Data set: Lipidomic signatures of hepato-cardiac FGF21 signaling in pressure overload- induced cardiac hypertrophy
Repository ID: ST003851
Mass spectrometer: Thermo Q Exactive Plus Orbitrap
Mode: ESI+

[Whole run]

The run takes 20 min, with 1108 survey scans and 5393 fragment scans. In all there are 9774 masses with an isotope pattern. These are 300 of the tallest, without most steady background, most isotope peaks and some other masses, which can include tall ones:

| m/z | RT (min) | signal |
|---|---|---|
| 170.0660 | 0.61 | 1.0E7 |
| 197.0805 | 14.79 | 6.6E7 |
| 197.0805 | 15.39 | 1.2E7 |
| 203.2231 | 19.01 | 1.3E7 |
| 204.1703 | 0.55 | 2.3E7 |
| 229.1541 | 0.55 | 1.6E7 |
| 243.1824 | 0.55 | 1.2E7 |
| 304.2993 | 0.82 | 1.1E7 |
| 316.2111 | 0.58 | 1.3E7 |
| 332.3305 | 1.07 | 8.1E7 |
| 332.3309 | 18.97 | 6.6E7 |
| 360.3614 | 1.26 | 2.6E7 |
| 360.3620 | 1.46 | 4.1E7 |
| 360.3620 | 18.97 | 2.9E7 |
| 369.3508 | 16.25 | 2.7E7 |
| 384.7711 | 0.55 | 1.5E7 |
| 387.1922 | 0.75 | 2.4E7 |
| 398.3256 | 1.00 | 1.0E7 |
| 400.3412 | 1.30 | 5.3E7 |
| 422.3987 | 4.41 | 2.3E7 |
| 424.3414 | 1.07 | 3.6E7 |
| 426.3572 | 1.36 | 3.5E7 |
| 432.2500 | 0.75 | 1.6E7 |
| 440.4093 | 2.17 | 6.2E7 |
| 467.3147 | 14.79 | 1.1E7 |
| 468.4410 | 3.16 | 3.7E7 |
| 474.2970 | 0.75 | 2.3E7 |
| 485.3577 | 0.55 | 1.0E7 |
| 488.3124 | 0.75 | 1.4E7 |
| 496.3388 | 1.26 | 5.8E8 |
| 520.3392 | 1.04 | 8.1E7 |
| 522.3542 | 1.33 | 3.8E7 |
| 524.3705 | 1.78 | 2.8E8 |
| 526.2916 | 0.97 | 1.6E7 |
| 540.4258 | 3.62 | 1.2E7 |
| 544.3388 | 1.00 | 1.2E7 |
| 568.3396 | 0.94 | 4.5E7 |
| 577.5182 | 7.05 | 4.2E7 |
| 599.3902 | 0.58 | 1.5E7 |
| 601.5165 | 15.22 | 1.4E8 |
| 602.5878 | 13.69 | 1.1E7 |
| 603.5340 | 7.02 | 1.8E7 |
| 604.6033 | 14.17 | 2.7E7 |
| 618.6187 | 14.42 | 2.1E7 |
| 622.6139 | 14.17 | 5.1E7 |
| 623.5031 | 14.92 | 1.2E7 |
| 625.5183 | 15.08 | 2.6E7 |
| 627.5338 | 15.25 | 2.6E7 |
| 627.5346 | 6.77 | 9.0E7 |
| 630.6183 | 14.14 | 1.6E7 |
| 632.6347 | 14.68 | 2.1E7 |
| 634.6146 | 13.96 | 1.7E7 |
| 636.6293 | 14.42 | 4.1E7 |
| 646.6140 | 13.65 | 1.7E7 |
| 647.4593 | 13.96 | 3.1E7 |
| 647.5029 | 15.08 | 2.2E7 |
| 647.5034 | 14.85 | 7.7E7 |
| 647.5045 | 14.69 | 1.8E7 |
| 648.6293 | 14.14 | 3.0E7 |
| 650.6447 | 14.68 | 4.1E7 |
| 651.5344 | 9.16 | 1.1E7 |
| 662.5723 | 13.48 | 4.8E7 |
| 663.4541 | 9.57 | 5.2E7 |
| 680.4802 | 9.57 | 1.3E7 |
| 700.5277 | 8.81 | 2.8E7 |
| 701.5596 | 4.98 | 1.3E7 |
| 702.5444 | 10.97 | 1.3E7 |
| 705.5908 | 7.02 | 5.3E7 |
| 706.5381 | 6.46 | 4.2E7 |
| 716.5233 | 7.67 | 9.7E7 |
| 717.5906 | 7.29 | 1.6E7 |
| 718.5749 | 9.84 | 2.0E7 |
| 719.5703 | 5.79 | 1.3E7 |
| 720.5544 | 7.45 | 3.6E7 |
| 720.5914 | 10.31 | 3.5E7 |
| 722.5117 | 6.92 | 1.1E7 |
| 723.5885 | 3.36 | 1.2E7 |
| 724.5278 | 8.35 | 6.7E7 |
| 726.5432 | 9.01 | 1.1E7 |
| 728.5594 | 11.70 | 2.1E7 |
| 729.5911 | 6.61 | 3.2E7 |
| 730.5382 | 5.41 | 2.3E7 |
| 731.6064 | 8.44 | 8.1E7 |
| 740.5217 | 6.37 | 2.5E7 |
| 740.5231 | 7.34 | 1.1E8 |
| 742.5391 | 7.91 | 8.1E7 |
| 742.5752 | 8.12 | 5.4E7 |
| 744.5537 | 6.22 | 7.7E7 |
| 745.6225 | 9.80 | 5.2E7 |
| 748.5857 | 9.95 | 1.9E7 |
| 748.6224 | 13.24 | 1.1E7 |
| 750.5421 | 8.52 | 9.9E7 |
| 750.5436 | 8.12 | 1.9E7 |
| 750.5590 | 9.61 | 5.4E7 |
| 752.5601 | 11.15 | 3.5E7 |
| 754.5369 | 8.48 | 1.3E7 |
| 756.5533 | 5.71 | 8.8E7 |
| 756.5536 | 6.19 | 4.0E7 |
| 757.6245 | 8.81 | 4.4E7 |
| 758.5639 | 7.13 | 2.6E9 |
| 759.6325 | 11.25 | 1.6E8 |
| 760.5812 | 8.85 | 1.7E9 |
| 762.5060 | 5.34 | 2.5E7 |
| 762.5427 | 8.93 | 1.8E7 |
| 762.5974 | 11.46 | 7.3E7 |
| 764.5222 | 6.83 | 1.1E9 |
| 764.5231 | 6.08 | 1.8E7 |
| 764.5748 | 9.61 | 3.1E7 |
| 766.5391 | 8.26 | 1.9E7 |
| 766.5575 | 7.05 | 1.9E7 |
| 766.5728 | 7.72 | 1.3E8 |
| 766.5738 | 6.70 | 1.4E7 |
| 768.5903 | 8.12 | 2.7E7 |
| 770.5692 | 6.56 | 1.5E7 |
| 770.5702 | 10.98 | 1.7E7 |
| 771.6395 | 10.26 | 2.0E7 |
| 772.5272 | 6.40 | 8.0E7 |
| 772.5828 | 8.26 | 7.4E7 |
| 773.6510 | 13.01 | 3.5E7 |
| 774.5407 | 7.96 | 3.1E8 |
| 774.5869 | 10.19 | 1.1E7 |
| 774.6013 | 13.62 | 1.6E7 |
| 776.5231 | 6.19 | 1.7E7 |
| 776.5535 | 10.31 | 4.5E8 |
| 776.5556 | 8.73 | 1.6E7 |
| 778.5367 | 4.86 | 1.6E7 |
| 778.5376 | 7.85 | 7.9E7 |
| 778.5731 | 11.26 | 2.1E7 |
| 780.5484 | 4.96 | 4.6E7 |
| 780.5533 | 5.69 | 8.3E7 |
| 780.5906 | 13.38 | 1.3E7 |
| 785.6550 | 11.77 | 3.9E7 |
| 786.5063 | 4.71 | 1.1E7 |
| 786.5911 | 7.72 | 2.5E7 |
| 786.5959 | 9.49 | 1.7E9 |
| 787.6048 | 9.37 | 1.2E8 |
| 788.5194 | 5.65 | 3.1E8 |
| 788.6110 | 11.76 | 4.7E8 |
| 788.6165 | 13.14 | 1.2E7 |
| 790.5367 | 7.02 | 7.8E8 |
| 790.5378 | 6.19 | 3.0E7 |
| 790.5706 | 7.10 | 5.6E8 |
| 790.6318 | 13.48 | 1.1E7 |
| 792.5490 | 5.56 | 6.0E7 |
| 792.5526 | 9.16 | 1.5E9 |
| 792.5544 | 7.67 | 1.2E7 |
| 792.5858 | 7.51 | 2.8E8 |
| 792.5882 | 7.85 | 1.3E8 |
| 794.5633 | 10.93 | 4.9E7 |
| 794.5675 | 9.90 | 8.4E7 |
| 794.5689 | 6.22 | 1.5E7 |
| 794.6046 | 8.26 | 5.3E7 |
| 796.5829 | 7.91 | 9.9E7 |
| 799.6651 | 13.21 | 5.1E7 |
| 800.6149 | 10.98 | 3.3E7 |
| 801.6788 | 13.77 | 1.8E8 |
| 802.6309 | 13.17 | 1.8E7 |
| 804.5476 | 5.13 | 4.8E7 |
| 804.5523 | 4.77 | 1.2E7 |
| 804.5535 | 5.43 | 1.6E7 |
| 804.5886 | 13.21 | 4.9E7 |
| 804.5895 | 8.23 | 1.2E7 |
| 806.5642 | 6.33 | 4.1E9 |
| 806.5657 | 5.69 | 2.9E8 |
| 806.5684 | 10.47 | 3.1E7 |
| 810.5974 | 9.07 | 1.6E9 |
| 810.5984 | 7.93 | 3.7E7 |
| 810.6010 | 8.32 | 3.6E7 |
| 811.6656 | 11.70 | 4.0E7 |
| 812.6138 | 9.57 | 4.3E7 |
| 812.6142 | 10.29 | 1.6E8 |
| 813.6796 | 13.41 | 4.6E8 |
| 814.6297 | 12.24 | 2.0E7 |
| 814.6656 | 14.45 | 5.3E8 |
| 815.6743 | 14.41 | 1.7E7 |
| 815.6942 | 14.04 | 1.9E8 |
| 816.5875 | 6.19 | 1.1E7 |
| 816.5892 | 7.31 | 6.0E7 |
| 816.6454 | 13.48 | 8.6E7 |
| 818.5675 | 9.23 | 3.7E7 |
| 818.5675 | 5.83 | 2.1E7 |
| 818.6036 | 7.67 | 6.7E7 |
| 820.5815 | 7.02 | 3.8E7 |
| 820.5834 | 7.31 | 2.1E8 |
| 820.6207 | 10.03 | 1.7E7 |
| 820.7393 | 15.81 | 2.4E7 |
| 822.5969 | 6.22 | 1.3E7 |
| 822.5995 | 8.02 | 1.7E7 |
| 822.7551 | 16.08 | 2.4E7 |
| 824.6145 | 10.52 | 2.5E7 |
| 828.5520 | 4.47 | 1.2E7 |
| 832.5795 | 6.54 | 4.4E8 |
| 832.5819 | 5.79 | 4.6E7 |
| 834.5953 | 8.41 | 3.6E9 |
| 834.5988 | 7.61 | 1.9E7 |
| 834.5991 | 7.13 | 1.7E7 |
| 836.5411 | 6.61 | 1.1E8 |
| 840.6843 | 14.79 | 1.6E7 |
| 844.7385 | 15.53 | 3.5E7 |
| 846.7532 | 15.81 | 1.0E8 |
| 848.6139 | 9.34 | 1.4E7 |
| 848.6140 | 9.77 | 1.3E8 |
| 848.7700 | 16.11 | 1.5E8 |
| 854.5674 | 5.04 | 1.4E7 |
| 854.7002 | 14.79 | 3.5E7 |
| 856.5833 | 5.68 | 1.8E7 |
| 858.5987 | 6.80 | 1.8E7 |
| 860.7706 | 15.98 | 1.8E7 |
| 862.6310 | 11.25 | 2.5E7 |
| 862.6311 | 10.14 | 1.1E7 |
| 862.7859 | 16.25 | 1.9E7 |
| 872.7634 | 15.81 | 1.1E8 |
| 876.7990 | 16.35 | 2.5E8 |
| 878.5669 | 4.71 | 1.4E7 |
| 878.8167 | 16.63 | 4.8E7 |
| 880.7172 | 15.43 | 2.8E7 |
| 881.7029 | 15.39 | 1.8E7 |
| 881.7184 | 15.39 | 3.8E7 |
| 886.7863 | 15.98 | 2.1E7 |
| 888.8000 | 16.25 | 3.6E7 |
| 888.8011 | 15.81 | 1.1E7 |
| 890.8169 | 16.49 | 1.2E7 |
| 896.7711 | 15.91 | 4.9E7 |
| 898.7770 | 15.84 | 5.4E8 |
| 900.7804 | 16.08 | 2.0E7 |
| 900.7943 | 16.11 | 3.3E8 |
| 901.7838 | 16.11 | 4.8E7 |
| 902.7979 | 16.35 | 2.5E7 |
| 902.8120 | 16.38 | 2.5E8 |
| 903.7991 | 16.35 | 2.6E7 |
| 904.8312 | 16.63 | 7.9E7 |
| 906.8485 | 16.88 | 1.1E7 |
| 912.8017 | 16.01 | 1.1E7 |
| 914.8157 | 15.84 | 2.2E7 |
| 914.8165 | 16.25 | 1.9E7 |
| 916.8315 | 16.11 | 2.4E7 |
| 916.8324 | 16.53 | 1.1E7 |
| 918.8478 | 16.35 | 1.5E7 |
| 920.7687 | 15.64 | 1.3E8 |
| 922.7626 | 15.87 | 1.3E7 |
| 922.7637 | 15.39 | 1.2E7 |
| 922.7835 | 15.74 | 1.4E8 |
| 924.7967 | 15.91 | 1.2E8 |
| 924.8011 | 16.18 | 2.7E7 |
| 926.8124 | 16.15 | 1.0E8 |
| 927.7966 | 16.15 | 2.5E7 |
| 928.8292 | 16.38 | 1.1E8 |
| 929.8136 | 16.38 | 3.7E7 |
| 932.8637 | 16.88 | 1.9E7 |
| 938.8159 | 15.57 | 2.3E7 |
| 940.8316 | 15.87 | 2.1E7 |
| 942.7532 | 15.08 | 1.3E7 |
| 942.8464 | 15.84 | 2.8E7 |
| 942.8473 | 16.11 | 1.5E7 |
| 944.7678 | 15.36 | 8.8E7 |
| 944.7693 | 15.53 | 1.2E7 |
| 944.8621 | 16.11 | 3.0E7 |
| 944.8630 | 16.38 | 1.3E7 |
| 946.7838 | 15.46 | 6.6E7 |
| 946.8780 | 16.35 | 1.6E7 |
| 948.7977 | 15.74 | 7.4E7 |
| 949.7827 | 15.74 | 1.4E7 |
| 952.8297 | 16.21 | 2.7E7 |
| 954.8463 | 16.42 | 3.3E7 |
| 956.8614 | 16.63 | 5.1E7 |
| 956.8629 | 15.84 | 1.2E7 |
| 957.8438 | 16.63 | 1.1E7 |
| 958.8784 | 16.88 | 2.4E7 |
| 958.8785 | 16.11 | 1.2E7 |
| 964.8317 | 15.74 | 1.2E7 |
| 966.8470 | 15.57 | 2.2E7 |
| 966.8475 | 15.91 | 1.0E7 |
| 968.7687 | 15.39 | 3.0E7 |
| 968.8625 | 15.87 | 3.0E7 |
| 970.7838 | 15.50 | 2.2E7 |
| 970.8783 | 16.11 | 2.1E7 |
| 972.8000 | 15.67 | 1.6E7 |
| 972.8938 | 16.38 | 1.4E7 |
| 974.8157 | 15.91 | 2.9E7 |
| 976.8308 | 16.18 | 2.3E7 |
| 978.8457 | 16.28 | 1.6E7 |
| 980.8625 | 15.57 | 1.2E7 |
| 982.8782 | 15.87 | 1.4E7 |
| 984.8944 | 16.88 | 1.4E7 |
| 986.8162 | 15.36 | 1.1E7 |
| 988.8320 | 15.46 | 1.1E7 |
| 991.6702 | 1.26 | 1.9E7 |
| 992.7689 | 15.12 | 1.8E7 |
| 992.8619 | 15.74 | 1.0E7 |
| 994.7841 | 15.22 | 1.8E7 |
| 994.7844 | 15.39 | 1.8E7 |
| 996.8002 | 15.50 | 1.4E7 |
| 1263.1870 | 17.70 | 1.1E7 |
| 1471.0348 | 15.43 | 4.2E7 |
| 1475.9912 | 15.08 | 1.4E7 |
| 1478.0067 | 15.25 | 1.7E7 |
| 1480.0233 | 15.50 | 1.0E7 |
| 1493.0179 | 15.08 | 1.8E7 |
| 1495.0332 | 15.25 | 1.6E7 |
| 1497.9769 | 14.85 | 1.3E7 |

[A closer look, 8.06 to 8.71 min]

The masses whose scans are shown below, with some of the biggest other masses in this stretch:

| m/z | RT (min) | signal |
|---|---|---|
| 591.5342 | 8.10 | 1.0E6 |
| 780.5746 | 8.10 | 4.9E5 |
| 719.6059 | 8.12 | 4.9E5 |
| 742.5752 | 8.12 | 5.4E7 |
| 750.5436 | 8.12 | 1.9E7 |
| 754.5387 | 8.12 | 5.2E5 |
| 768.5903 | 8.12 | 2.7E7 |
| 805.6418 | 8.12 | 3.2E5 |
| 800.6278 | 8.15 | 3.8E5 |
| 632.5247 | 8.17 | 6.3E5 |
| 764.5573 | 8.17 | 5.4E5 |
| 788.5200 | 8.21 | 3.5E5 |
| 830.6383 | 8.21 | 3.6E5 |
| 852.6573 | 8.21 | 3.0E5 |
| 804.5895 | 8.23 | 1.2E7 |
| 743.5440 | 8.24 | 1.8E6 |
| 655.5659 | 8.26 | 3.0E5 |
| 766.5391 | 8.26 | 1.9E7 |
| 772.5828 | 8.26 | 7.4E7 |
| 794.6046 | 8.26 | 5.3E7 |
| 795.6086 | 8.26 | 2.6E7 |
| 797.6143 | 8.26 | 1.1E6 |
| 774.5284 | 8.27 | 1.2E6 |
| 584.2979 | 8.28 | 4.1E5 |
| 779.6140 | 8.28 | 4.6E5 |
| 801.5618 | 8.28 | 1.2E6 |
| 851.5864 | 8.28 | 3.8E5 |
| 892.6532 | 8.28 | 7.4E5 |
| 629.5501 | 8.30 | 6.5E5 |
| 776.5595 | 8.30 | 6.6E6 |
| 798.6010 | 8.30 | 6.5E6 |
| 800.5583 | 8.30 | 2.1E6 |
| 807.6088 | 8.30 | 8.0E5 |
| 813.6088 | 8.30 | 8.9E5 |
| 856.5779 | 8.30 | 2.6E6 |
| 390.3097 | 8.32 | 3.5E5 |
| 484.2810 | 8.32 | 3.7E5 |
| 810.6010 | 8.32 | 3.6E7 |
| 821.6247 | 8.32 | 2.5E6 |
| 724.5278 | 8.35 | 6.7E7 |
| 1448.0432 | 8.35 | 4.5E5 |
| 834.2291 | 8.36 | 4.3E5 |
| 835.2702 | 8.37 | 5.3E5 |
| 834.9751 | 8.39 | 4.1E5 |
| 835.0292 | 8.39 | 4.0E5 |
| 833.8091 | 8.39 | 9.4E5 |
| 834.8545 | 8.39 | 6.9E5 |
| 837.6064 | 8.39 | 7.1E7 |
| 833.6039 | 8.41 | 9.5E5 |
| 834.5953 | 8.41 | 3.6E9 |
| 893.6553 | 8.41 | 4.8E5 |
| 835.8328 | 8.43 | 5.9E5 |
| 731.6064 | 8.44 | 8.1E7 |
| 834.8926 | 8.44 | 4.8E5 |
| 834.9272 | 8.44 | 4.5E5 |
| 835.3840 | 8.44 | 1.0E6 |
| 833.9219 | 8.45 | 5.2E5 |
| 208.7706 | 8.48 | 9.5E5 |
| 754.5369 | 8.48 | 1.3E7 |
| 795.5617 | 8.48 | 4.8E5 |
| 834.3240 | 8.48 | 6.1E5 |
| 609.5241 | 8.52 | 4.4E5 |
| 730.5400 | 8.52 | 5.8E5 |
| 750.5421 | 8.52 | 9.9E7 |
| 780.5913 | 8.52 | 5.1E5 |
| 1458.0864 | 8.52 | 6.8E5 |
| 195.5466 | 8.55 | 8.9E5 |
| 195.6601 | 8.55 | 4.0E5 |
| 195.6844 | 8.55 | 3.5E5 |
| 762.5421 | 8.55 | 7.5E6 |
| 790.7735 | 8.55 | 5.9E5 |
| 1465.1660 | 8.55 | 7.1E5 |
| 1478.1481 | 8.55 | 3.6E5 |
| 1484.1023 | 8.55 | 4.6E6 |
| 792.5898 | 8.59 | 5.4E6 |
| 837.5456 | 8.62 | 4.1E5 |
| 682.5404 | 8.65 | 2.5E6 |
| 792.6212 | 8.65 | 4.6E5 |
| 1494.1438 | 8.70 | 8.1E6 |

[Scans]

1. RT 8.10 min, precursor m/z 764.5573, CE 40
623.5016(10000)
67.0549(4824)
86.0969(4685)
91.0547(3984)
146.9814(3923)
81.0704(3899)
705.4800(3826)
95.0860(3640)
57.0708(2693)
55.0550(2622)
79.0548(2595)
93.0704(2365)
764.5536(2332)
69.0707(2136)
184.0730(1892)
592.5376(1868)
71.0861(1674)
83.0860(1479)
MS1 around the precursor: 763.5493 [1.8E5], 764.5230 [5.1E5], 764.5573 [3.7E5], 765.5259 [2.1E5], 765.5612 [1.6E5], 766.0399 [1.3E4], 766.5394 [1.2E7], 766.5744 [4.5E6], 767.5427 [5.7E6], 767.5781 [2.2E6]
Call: Ion C42H80NNaO7P+, likely [M+Na]+ of C42H80NO7P; structure open. Likely class: Glycerophospholipids. This scan alone may not settle the call. The spectrum may be mixed.
Peak formulas, by exact mass: 55.0550: C4H7+ | 57.0708: C4H9+ | 67.0549: C5H7+ | 69.0707: C5H9+ | 71.0861: C5H11+ | 79.0548: C6H7+ | 81.0704: C6H9+ | 83.0860: C6H11+ | 86.0969: C5H12N+ | 91.0547: C7H7+ | 93.0704: C7H9+ | 95.0860: C7H11+ | 146.9814: C2H5NaO4P+ | 764.5536: C42H80NNaO7P+ precursor

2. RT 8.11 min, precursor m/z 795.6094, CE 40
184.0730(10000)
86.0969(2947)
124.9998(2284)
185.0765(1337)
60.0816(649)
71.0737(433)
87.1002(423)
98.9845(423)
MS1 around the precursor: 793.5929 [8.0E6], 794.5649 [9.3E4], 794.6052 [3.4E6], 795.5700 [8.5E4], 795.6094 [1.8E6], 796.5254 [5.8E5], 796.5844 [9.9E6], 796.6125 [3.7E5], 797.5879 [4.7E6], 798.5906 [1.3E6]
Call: Probably PC O-38:5, C46H84NO7P, as [M+H]+. What was isolated is the M+1 isotope of that ion.

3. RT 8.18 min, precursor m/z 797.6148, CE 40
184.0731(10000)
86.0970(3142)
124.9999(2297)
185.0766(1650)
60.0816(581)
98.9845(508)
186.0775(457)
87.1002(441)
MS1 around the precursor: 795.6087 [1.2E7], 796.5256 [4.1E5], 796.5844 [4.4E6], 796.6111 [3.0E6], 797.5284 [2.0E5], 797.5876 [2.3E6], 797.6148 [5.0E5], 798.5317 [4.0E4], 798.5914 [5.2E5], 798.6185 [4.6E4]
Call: Low-mass fragments fit 86.0970 C5H12N+, 60.0816 C3H10N+. No formula scored well. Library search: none. The spectrum may be mixed.

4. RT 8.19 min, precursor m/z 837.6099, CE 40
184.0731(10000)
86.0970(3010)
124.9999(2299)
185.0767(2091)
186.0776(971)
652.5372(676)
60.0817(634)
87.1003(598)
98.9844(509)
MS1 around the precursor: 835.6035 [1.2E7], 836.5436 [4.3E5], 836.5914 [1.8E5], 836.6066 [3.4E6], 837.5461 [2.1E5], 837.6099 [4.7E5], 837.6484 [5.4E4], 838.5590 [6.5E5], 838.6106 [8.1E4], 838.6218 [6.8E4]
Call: Ion formula probably C47H86N2O8P+.
Peak formulas, by exact mass: 60.0817: C3H10N+ | 86.0970: C5H12N+ | 98.9844: H4O4P+ | 124.9999: C2H6O4P+

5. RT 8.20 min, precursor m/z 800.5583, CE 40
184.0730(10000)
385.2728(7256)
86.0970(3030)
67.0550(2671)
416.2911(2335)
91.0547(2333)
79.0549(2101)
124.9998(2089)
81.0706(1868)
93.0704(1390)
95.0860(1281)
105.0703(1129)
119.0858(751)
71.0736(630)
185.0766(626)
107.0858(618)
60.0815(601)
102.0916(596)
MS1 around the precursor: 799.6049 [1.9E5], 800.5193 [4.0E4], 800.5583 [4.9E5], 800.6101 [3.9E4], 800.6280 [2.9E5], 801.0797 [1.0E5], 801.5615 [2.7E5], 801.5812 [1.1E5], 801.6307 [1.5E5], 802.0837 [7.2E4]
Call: Ion formula probably C47H79NO7P+. This ion alone may not settle the call.
Peak formulas, by exact mass: 60.0815: C3H10N+ | 67.0550: C5H7+ | 79.0549: C6H7+ | 81.0706: C6H9+ | 86.0970: C5H12N+ | 91.0547: C7H7+ | 93.0704: C7H9+ | 95.0860: C7H11+ | 102.0916: C5H12NO+ | 105.0703: C8H9+ | 107.0858: C8H11+ | 119.0858: C9H11+ | 124.9998: C2H6O4P+ | 416.2911: C22H43NO4P+

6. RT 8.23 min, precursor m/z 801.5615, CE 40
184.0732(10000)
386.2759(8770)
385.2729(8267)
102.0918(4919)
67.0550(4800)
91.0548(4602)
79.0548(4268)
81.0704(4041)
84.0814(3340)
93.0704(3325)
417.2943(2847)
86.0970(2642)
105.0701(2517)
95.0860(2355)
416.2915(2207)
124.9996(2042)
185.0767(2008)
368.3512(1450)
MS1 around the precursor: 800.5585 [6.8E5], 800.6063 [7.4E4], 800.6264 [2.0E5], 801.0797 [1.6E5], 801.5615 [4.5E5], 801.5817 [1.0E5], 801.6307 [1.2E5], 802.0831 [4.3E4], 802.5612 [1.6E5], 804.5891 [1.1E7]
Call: Low-mass fragments fit 105.0701 C8H9+, 95.0860 C7H11+, 93.0704 C7H9+, 91.0548 C7H7+, 86.0970 C5H12N+, 84.0814 C5H10N+, 81.0704 C6H9+, 79.0548 C6H7+, 67.0550 C5H7+. Possible markers: 91.0548 (benzyl or tropylium), 84.0814 (lysine or pipecolate immonium). No formula scored well. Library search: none.

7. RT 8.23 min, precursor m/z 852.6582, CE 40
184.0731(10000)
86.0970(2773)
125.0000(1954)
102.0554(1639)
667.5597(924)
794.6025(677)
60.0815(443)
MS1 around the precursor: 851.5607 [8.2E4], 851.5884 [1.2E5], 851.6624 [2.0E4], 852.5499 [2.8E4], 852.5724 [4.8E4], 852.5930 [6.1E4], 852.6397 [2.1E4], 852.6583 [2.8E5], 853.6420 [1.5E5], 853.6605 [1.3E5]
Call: Low-mass fragments fit 102.0554 C4H8NO2+, 86.0970 C5H12N+. No formula scored well. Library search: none.

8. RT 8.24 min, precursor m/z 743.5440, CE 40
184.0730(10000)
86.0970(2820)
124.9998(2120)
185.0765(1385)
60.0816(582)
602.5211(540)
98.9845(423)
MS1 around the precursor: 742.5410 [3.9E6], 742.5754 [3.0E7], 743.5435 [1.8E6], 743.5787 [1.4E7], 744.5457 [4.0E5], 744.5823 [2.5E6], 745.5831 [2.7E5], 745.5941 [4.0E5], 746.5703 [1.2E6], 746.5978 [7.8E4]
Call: Composition C41H77NO8P+; not identified further. What was isolated is the M+1 isotope of that ion. The spectrum may be mixed.

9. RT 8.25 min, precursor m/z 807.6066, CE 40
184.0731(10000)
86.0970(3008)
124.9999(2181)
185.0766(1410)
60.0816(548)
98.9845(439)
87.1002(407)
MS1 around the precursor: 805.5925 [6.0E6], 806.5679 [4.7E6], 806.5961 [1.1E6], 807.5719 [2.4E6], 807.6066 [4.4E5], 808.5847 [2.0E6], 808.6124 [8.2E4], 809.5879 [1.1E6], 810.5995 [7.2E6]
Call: Ion formula probably C47H85NO7P+. The spectrum may be mixed.

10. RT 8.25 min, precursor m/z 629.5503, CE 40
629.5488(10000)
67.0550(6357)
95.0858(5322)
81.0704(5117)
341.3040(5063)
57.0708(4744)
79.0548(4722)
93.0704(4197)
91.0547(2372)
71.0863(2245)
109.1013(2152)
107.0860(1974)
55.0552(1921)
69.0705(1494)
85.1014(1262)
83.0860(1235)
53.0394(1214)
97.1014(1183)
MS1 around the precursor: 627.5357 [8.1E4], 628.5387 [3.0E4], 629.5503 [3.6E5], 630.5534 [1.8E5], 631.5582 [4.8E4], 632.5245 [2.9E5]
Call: Ion formula probably C41H73O4+.
Peak formulas, by exact mass: 53.0394: C4H5+ | 55.0552: C4H7+ | 57.0708: C4H9+ | 67.0550: C5H7+ | 69.0705: C5H9+ | 71.0863: C5H11+ | 79.0548: C6H7+ | 81.0704: C6H9+ | 83.0860: C6H11+ | 85.1014: C6H13+ | 91.0547: C7H7+ | 93.0704: C7H9+ | 95.0858: C7H11+ | 97.1014: C7H13+ | 107.0860: C8H11+ | 109.1013: C8H13+ | 341.3040: C21H41O3+ | 629.5488: C41H73O4+ precursor

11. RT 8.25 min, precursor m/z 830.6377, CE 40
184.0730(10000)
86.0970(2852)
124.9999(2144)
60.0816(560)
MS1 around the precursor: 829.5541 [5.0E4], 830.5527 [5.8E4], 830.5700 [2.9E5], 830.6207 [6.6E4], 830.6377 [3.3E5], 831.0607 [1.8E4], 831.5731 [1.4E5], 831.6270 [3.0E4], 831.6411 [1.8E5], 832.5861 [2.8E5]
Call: Low-mass fragments fit 86.0970 C5H12N+, 60.0816 C3H10N+. No formula scored well. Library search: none. The spectrum may be mixed.

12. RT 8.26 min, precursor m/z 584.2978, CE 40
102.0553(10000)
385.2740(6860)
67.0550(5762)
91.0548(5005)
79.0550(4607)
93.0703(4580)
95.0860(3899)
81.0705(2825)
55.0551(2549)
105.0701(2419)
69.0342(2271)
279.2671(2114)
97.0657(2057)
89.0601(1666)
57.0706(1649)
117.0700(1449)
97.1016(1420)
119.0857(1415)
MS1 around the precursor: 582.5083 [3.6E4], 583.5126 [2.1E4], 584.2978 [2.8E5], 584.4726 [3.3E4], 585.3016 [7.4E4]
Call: Low-mass fragments fit 119.0857 C9H11+, 117.0700 C9H9+, 105.0701 C8H9+, 102.0553 C4H8NO2+, 97.1016 C7H13+, 97.0657 C6H9O+, 95.0860 C7H11+, 93.0703 C7H9+, 91.0548 C7H7+, 89.0601 C4H9O2+, 81.0705 C6H9+, 79.0550 C6H7+, 69.0342 C4H5O+, 67.0550 C5H7+, 57.0706 C4H9+, 55.0551 C4H7+. Possible markers: 91.0548 (benzyl or tropylium), 89.0601 (polyethylene glycol unit). Tentative formulas, best first: C29H47NO9P+ 0.35. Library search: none.

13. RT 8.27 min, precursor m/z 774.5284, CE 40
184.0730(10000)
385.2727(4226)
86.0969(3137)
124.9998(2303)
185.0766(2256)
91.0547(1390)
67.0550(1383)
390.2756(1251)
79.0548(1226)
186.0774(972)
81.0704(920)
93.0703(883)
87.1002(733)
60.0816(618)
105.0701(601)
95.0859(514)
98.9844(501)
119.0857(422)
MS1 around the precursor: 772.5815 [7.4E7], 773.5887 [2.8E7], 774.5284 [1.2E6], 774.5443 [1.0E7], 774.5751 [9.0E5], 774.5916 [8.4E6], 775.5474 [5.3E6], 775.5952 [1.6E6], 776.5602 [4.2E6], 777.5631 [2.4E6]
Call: Low-mass fragments fit 105.0701 C8H9+, 95.0859 C7H11+, 93.0703 C7H9+, 91.0547 C7H7+, 86.0969 C5H12N+, 81.0704 C6H9+, 79.0548 C6H7+, 67.0550 C5H7+, 60.0816 C3H10N+. No formula scored well. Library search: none. The spectrum may be mixed.

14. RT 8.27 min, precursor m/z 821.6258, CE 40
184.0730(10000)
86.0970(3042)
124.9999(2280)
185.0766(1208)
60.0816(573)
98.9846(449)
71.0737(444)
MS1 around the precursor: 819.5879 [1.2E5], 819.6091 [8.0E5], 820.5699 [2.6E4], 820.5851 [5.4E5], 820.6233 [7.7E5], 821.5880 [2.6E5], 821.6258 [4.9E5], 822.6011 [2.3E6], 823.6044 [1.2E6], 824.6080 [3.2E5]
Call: Tentatively the lipid PC O-40:6 (C48H86NO7P, [M+H]+). What was isolated is the M+1 isotope of that ion.

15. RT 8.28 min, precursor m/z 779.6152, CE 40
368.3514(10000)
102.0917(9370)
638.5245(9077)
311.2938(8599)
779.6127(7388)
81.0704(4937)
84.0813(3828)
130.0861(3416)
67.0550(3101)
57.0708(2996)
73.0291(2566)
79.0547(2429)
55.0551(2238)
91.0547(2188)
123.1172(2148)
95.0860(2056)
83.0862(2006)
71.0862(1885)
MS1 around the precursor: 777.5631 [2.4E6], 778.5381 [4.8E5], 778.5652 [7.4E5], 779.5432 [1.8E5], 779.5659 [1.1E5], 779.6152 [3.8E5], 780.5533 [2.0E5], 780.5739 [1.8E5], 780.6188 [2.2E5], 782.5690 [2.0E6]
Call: Low-mass fragments fit 123.1172 C9H15+, 95.0860 C7H11+, 91.0547 C7H7+, 84.0813 C5H10N+, 83.0862 C6H11+, 81.0704 C6H9+, 79.0547 C6H7+, 73.0291 C3H5O2+, 71.0862 C5H11+, 67.0550 C5H7+, 57.0708 C4H9+, 55.0551 C4H7+. Possible markers: 91.0547 (benzyl or tropylium), 84.0813 (lysine or pipecolate immonium). No formula scored well. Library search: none.

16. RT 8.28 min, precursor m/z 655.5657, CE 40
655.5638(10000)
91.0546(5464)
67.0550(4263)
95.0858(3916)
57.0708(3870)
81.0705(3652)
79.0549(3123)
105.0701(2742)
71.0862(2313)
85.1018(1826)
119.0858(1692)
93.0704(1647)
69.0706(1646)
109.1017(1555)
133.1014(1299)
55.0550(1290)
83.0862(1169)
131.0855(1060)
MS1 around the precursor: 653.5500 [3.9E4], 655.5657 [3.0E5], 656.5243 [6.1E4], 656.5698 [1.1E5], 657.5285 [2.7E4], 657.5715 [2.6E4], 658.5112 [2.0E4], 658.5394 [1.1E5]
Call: Ion formula probably C43H75O4+.
Peak formulas, by exact mass: 55.0550: C4H7+ | 57.0708: C4H9+ | 67.0550: C5H7+ | 69.0706: C5H9+ | 71.0862: C5H11+ | 79.0549: C6H7+ | 81.0705: C6H9+ | 83.0862: C6H11+ | 85.1018: C6H13+ | 91.0546: C7H7+ | 93.0704: C7H9+ | 95.0858: C7H11+ | 105.0701: C8H9+ | 109.1017: C8H13+ | 119.0858: C9H11+ | 131.0855: C10H11+ | 133.1014: C10H13+ | 655.5638: C43H75O4+ precursor

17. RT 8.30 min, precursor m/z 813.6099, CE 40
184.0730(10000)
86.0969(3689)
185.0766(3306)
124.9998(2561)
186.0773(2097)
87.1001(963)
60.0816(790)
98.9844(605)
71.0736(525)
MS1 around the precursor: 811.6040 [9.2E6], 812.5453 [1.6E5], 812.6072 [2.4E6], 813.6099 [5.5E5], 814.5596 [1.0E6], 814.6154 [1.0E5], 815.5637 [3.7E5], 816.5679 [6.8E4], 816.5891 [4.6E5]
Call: Ion formula probably C45H86N2O8P+.
Peak formulas, by exact mass: 60.0816: C3H10N+ | 86.0969: C5H12N+ | 98.9844: H4O4P+ | 124.9998: C2H6O4P+

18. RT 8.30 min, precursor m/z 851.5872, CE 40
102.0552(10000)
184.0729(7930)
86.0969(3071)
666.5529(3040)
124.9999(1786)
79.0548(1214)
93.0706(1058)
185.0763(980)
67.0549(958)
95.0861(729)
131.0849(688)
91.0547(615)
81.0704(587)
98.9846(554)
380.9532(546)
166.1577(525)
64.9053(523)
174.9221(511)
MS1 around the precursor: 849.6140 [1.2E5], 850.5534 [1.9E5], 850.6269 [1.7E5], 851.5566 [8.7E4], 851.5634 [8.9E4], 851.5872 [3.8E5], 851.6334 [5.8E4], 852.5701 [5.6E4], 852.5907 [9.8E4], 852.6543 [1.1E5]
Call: Low-mass fragments fit 102.0552 C4H8NO2+, 95.0861 C7H11+, 93.0706 C7H9+, 91.0547 C7H7+, 86.0969 C5H12N+, 81.0704 C6H9+, 79.0548 C6H7+, 67.0549 C5H7+. No formula scored well. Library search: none.

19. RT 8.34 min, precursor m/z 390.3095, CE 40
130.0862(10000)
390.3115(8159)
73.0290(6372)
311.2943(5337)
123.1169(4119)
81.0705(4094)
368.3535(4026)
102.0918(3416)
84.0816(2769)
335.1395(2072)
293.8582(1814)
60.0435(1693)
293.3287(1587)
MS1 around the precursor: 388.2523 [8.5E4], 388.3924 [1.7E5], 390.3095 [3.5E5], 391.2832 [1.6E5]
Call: Low-mass fragments fit 123.1169 C9H15+, 84.0816 C5H10N+, 81.0705 C6H9+, 73.0290 C3H5O2+. Possible markers: 84.0816 (lysine or pipecolate immonium). Tentative formulas, best first: C23H40N3O2+ 0.22. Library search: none.

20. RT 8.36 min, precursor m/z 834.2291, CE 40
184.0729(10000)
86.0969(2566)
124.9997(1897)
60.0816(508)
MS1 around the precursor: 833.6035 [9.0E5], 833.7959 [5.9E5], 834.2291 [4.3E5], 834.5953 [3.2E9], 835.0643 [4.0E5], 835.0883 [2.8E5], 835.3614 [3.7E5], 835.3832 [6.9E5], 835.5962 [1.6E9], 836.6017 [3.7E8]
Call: Low-mass fragments fit 86.0969 C5H12N+, 60.0816 C3H10N+. No formula scored well. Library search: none. The spectrum may be mixed.

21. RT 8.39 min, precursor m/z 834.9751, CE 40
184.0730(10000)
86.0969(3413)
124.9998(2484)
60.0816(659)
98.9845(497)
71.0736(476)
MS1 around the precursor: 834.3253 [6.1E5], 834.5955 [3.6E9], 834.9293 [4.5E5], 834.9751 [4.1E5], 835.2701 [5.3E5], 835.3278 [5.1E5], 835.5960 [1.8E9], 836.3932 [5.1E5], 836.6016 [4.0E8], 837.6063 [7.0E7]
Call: Low-mass fragments fit 86.0969 C5H12N+, 60.0816 C3H10N+. No formula scored well. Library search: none. The spectrum may be mixed.

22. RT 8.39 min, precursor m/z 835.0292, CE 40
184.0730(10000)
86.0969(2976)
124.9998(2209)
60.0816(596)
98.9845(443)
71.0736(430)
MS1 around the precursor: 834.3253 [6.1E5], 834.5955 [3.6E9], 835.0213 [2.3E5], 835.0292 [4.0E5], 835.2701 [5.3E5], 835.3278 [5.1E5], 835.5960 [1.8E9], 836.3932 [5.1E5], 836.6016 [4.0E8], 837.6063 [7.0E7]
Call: Low-mass fragments fit 86.0969 C5H12N+, 60.0816 C3H10N+. No formula scored well. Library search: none. The spectrum may be mixed.

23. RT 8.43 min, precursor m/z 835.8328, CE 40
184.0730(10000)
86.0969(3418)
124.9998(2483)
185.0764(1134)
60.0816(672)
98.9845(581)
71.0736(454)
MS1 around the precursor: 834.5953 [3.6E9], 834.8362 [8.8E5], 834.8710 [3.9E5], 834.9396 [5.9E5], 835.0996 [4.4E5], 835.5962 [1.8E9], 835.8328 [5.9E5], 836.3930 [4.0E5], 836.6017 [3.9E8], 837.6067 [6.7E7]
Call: Low-mass fragments fit 86.0969 C5H12N+, 60.0816 C3H10N+. No formula scored well. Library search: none. The spectrum may be mixed.

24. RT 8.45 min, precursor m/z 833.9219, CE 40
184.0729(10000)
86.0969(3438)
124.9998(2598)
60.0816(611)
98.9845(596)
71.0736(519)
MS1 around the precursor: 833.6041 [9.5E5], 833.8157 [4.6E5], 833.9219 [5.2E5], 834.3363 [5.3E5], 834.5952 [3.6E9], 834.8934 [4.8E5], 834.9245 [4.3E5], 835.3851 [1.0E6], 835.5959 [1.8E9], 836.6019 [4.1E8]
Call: Low-mass fragments fit 86.0969 C5H12N+, 60.0816 C3H10N+. No formula scored well. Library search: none. The spectrum may be mixed.

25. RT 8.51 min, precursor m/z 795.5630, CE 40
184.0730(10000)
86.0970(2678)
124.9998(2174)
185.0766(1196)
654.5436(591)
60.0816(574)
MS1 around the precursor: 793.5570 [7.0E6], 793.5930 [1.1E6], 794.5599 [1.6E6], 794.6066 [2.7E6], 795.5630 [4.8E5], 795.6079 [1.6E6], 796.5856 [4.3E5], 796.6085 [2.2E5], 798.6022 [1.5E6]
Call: Composition C44H80N2O8P+; not identified further. This ion alone may not settle the call.
Peak formulas, by exact mass: 60.0816: C3H10N+ | 86.0970: C5H12N+ | 124.9998: C2H6O4P+

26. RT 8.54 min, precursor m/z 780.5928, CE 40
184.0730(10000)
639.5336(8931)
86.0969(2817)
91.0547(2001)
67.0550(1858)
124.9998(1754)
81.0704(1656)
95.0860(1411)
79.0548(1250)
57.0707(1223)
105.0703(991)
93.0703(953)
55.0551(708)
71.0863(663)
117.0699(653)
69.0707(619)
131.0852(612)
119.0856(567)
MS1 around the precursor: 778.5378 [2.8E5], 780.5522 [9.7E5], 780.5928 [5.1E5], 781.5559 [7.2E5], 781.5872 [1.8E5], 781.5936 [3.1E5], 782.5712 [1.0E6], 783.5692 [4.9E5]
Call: Low-mass fragments fit 131.0852 C10H11+, 119.0856 C9H11+, 117.0699 C9H9+, 105.0703 C8H9+, 95.0860 C7H11+, 93.0703 C7H9+, 91.0547 C7H7+, 86.0969 C5H12N+, 81.0704 C6H9+, 79.0548 C6H7+, 71.0863 C5H11+, 69.0707 C5H9+, 67.0550 C5H7+, 57.0707 C4H9+, 55.0551 C4H7+. Possible markers: 91.0547 (benzyl or tropylium). No formula scored well. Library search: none. The spectrum may be mixed.

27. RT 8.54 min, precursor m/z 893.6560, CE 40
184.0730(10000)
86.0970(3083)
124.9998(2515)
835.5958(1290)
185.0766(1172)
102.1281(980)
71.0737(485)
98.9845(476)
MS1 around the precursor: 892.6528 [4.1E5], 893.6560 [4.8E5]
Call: Low-mass fragments fit 102.1281 C6H16N+, 86.0970 C5H12N+. No formula scored well. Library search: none.

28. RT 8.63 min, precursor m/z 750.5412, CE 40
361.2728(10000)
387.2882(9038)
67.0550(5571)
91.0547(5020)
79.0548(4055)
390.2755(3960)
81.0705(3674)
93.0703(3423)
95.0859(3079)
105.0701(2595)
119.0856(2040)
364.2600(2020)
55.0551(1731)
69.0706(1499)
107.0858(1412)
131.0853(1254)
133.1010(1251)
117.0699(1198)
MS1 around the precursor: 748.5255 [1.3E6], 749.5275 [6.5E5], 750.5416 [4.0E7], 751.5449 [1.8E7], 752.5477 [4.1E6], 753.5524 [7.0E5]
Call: [M+H]+ of C43H76NO7P. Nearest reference: PE O-38:6; the fit is partial. Sum composition; the individual chains are not resolved.
Peak formulas, by exact mass: 67.0550: C5H7+ | 79.0548: C6H7+ | 81.0705: C6H9+ | 91.0547: C7H7+ | 93.0703: C7H9+ | 95.0859: C7H11+ | 105.0701: C8H9+ | 107.0858: C8H11+ | 117.0699: C9H9+ | 119.0856: C9H11+ | 131.0853: C10H11+ | 133.1010: C10H13+ | 361.2728: C23H37O3+ | 364.2600: C18H39NO4P+ | 387.2882: C25H39O3+ | 390.2755: C20H41NO4P+

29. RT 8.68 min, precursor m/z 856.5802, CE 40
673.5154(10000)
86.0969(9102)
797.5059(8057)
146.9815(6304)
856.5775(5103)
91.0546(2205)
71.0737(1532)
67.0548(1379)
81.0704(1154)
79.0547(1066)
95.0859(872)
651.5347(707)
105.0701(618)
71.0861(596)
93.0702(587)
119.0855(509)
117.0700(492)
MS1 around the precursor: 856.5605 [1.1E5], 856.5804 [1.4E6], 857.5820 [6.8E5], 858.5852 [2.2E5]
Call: Low-mass fragments fit 119.0855 C9H11+, 105.0701 C8H9+, 95.0859 C7H11+, 93.0702 C7H9+, 91.0546 C7H7+, 86.0969 C5H12N+, 81.0704 C6H9+, 79.0547 C6H7+, 71.0861 C5H11+, 67.0548 C5H7+. Possible markers: 91.0546 (benzyl or tropylium). No formula scored well. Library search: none.

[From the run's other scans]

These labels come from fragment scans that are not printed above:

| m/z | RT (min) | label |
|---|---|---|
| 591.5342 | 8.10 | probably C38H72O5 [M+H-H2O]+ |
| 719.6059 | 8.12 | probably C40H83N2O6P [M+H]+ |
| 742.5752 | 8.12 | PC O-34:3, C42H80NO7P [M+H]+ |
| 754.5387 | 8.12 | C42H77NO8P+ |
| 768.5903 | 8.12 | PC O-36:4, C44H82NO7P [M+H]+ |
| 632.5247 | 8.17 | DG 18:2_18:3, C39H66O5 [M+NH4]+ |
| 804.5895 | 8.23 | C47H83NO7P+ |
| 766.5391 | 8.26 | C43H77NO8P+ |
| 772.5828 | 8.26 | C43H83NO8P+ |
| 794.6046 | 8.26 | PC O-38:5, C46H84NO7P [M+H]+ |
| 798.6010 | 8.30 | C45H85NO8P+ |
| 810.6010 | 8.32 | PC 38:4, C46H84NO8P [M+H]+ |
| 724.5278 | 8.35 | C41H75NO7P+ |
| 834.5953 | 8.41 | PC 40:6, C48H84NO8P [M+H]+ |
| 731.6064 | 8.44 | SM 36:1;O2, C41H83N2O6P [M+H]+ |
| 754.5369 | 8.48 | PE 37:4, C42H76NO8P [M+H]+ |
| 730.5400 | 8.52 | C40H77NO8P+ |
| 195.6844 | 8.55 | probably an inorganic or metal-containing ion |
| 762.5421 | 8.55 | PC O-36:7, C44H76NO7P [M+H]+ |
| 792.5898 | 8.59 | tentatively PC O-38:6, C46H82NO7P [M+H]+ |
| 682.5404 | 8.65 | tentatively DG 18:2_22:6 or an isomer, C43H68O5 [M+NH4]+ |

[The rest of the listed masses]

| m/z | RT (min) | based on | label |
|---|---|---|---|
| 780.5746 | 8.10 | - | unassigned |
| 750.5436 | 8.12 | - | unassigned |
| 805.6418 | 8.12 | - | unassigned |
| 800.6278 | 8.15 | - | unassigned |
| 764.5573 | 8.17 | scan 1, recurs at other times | probably C42H80NO7P [M+Na]+ (the spectrum may be mixed) (perhaps background, or a peak's tail) |
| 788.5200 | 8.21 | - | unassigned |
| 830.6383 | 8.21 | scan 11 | unassigned |
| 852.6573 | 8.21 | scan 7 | unassigned |
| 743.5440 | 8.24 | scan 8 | perhaps an isotope peak of C41H77NO8P+ |
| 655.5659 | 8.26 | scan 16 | tentatively C43H75O4+ |
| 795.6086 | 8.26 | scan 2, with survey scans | probably an isotope peak of 794.6046 |
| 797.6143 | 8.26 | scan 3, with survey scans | probably an isotope peak of 794.6046 |
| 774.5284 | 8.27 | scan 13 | unassigned |
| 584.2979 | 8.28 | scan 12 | unassigned |
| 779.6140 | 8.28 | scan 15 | unassigned |
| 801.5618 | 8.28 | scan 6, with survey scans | probably an isotope peak of 800.5583 |
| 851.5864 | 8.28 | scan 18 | unassigned |
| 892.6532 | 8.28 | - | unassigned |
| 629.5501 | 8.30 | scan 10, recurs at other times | tentatively C41H73O4+ (perhaps background, or a peak's tail) |
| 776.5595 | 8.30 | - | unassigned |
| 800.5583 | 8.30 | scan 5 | tentatively C47H79NO7P+ |
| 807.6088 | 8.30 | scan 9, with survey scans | probably an isotope peak of 806.6063 |
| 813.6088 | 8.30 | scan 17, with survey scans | probably an isotope peak of 810.6010, and not the ion that its scan alone suggests |
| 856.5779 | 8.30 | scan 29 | unassigned |
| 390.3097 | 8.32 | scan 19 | unassigned |
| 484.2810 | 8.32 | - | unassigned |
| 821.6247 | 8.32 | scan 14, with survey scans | probably an isotope peak of 820.6218 |
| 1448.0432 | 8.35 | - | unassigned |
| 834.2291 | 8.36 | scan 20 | unassigned |
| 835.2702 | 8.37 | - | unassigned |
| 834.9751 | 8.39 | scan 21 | unassigned |
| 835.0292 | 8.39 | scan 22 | unassigned |
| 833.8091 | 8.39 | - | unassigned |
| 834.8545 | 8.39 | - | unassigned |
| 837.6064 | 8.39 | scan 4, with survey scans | probably an isotope peak of 834.5953, and not the ion that its scan alone suggests |
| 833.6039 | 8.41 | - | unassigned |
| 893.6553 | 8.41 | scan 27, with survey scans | probably an isotope peak of 892.6532 |
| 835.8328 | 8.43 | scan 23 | unassigned |
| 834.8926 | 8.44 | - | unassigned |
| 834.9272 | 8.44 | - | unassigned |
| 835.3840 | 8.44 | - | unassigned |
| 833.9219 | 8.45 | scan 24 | unassigned |
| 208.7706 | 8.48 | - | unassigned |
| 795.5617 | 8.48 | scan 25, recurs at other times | probably C44H80N2O8P+ (perhaps background, or a peak's tail) |
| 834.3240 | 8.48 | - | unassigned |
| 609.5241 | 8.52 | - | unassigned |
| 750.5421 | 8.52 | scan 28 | tentatively PE O-38:6 or an isomer, C43H76NO7P [M+H]+ |
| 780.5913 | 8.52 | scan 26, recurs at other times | unassigned (perhaps background, or a peak's tail) |
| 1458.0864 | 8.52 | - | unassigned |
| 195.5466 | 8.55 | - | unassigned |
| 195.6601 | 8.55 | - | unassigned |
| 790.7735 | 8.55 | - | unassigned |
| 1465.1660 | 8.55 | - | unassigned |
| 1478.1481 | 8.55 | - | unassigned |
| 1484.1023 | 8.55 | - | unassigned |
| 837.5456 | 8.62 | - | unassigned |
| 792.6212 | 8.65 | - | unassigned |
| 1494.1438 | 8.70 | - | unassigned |